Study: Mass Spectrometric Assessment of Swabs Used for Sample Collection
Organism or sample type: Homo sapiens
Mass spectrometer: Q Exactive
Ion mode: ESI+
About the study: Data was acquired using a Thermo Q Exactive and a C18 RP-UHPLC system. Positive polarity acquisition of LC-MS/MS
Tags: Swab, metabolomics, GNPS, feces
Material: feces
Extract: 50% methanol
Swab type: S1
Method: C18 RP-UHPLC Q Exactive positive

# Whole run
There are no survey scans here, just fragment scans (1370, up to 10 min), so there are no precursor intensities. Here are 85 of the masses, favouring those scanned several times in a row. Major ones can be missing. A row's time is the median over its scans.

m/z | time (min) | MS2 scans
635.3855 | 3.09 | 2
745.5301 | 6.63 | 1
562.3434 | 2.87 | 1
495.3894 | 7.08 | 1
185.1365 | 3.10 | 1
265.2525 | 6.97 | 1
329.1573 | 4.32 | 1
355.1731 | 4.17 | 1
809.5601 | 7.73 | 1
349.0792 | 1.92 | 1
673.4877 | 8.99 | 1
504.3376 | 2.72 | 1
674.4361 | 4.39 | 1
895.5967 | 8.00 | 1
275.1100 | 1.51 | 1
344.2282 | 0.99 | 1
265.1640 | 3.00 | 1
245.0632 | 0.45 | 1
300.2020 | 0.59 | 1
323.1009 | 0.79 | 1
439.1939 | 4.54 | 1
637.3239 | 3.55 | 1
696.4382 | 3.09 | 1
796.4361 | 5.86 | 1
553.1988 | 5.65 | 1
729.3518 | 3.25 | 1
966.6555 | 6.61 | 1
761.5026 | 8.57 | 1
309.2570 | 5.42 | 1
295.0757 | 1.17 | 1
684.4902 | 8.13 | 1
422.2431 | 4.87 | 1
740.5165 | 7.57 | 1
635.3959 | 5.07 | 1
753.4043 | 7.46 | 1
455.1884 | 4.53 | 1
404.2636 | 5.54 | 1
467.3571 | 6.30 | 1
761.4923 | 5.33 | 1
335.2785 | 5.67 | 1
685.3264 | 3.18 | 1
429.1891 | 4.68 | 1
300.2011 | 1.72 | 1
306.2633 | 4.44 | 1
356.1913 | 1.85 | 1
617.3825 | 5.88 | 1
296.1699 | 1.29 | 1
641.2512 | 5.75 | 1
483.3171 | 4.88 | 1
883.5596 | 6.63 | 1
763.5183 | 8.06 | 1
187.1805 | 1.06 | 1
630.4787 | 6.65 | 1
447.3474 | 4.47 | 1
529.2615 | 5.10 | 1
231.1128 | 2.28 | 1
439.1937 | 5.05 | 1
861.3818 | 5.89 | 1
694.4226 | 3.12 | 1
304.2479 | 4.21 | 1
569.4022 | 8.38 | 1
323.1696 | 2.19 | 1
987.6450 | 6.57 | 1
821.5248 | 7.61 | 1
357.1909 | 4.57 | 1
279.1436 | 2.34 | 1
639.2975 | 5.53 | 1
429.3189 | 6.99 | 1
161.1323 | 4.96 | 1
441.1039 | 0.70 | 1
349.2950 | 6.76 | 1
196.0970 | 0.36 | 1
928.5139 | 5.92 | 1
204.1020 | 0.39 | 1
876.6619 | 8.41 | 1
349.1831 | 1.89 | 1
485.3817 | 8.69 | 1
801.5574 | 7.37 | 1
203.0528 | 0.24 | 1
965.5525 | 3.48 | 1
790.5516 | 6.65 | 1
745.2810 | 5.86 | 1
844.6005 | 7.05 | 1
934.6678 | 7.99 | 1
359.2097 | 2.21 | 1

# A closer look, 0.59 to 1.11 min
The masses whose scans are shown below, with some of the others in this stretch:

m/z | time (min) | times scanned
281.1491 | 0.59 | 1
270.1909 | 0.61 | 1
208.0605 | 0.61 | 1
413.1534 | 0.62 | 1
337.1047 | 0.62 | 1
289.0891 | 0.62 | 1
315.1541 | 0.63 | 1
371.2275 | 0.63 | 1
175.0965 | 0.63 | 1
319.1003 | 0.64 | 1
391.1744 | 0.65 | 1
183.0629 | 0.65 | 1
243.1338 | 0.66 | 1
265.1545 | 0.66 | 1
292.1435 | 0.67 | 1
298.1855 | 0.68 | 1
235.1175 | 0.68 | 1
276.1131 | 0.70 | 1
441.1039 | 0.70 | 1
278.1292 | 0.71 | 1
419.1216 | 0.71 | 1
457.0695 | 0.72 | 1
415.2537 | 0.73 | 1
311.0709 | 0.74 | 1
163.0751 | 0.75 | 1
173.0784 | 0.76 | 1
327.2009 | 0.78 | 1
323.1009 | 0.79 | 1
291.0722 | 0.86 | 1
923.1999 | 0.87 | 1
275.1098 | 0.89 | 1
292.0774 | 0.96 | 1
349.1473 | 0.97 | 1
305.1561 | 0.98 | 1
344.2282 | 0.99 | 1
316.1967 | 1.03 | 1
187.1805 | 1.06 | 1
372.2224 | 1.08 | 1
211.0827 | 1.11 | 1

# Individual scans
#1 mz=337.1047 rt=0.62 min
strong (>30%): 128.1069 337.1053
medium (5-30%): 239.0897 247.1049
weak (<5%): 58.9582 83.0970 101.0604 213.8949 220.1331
Small ions: 128.1069 C7H14NO+, 101.0604 C5H9O2+.

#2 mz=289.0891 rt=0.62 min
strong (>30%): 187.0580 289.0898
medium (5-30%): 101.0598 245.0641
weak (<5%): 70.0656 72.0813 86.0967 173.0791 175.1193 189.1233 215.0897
Tentative composition C10H18NaO8+. A better scan would help confirm this. (p = 0.76).
Annotated peaks: 101.0598: C5H9O2+; 187.0580: C6H12NaO5+; 245.0641: C8H14NaO7+ loss of C2H4O; 289.0898: C10H18NaO8+ precursor

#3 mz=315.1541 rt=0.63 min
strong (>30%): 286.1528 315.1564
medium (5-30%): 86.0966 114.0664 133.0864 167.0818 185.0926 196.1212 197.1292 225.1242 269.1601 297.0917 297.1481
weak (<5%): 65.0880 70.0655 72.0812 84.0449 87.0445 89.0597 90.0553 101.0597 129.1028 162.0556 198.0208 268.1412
Tentative composition C14H23N2O6+. (p = 0.65).
Annotated peaks: 70.0655: C4H8N+; 72.0812: C4H10N+; 84.0449: C4H6NO+; 86.0966: C5H12N+; 87.0445: C4H7O2+; 89.0597: C4H9O2+; 90.0553: C3H8NO2+; 101.0597: C5H9O2+; 129.1028: C6H13N2O+; 162.0556: C9H8NO2+; 167.0818: C8H11N2O2+; 185.0926: C8H13N2O3+; 196.1212: C10H16N2O2+•; 197.1292: C10H17N2O2+; 225.1242: C11H17N2O3+ loss of C3H6O3; 268.1412: C13H20N2O4+•; 286.1528: C13H22N2O5+•; 315.1564: C14H23N2O6+ precursor

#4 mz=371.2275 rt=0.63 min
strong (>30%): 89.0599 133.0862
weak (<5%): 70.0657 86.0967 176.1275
Tentative composition C16H35O9+. (p = 0.61).
Annotated peaks: 89.0599: C4H9O2+

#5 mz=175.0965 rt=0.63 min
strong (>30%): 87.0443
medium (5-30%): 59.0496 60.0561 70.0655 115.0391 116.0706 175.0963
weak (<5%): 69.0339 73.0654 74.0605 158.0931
Small ions: 116.0706 C5H10NO2+, 115.0391 C5H7O3+, 87.0443 C4H7O2+, 70.0655 C4H8N+, 59.0496 C3H7O+.

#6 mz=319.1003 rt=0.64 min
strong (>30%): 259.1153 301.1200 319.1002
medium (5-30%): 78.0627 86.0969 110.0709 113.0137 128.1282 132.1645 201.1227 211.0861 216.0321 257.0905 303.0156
Small ions: 110.0709 C5H8N3+, 86.0969 C5H12N+.

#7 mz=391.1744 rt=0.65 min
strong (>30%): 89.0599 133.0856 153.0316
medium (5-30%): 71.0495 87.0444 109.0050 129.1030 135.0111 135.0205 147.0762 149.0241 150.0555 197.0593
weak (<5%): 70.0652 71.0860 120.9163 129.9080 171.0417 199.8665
Small ions: 147.0762 C5H11N2O3+, 129.1030 C6H13N2O+, 89.0599 C4H9O2+, 87.0444 C4H7O2+, 71.0495 C4H7O+.

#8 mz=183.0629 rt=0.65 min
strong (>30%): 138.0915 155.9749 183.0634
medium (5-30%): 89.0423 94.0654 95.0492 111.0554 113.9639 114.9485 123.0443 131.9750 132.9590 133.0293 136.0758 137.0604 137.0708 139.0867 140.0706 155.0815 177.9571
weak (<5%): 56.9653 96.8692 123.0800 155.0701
Small ions: 137.0708 C7H9N2O+, 111.0554 C5H7N2O+.

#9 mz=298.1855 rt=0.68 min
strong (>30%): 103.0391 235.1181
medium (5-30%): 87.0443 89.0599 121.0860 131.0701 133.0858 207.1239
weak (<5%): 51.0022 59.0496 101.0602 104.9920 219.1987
Likely formula C12H24O7 ([M+NH4]+, ion C12H28NO7+). (p = 0.89).
Annotated peaks: 87.0443: C4H7O2+; 89.0599: C4H9O2+; 103.0391: C4H7O3+; 121.0860: C5H13O3+; 131.0701: C6H11O3+; 207.1239: C9H19O5+ loss of C3H9NO2; 235.1181: C10H19O6+

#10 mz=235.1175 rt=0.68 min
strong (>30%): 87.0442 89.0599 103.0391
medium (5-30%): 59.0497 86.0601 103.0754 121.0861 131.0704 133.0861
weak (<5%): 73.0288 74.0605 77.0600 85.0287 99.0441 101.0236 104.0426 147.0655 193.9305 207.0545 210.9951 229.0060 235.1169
Likely formula C10H18O6 ([M+H]+, ion C10H19O6+). (p = 0.71).
Annotated peaks: 59.0497: C3H7O+; 87.0442: C4H7O2+; 89.0599: C4H9O2+; 103.0391: C4H7O3+; 103.0754: C5H11O2+; 121.0861: C5H13O3+; 131.0704: C6H11O3+; 147.0655: C6H11O4+ loss of C4H8O2; 235.1169: C10H19O6+ precursor
Chance of each structure: O=C1COCCOCCOCCOCCO1 as [M+H]+ (in silico) 0.12; O=C(CO)OCCOCCOCCOCCO as [M+H-H2O]+ 0.05; not listed 0.83

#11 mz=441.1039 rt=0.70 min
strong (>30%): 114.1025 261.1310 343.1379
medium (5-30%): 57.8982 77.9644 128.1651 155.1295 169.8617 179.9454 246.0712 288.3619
Likely formula C14H26O12S ([M+Na]+, ion C14H26NaO12S+). Another ion of the same compound would help confirm this. (p = 0.72).
Annotated peaks: 261.1310: C10H22NaO6+; 343.1379: C14H24NaO8+ loss of H2O4S

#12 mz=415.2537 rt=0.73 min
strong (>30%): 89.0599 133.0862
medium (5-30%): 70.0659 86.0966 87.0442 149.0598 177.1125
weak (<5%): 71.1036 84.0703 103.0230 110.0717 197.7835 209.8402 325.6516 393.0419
Small ions: 89.0599 C4H9O2+, 87.0442 C4H7O2+, 86.0966 C5H12N+.

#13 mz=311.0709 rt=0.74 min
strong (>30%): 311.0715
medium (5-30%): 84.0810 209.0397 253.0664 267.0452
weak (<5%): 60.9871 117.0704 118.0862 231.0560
Candidate ion formulas, none certain: C14H17ClN2O2P+, score 0.25. Small ions: 117.0704 C9H9+, 84.0810 C5H10N+.

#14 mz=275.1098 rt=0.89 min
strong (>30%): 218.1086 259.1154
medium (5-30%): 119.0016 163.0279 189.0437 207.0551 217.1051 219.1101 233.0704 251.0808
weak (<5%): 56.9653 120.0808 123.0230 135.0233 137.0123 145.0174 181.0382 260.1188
Reads as metal adduct ion. (p = 0.50)

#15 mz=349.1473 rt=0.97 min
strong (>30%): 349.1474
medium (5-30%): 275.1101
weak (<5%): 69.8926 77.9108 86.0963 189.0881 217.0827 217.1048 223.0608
Candidate ion formulas, none certain: C13H26NaO9+, score 0.12. Mass differences fit C5H8O4 to 217.1048. Small ions: 86.0963 C5H12N+.

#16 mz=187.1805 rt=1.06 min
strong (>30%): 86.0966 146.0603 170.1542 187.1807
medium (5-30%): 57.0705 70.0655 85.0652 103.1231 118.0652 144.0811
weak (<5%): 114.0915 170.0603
Likely formula C10H22N2O ([M+H]+, ion C10H23N2O+). (p = 0.99). Class: Carboximidic acids and derivatives.
Annotated peaks: 57.0705: C4H9+; 70.0655: C4H8N+; 85.0652: C5H9O+; 86.0966: C5H12N+; 103.1231: C5H15N2+ loss of C5H8O; 114.0915: C6H12NO+ loss of C4H11N; 170.1542: C10H20NO+ loss of NH3; 187.1807: C10H23N2O+ precursor
Chance of each structure for C10H22N2O [M+H]+: C5:0 Cadaverine, CCCCC(=O)NCCCCCN (in silico) 0.08; N-(5-aminopentyl)-3-methylbutanamide, CC(C)CC(=O)NCCCCCN (in silico) 0.04; not listed 0.88

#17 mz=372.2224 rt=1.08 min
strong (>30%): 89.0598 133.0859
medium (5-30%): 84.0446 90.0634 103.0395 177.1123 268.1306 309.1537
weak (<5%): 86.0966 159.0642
Candidate ion formulas, none certain: C15H34NO9+, score 0.85. Under C15H34NO9+: fragment formulas: 309.1537 C13H25O8+, 103.0395 C4H7O3+, 89.0598 C4H9O2+.

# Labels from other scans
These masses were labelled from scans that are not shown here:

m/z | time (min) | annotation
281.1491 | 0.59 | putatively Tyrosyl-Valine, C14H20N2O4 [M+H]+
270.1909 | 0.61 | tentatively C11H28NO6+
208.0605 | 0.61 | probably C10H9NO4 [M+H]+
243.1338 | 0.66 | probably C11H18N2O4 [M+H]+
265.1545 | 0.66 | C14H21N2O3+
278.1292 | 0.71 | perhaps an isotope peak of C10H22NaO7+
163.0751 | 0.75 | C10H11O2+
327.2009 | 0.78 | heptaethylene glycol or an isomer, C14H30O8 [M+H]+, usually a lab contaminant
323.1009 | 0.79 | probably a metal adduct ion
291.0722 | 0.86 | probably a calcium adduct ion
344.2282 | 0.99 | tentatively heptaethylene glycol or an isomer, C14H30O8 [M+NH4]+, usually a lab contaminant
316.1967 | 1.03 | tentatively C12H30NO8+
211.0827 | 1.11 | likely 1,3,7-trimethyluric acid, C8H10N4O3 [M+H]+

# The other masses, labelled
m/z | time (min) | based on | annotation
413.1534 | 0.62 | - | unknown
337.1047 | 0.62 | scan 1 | unknown
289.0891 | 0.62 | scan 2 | tentatively C10H18NaO8+
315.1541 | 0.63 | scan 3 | tentatively C14H23N2O6+
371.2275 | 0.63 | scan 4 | tentatively C16H35O9+
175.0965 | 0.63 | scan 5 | unknown
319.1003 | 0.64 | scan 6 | unknown
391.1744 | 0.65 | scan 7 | unknown
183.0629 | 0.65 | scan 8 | unknown
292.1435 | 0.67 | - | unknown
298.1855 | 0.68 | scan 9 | probably C12H24O7 [M+NH4]+
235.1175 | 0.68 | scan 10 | probably C10H18O6 [M+H]+
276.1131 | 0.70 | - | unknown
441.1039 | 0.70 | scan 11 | probably C14H26O12S [M+Na]+
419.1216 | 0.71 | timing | probably [M+H]+ of the molecule that gives 441.1039 (C14H26O12S)
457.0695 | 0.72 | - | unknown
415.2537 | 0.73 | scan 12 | unknown
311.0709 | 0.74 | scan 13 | unknown
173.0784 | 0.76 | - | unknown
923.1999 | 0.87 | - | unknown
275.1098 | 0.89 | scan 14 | probably a metal adduct ion
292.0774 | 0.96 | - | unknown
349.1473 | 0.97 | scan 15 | unknown
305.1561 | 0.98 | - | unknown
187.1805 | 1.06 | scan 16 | probably C10H22N2O [M+H]+
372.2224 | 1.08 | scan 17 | unknown

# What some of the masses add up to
- At 0.70 min, 2 masses probably come from one molecule, C14H26O12S: 441.1039 [M+Na]+ and 419.1216 [M+H]+.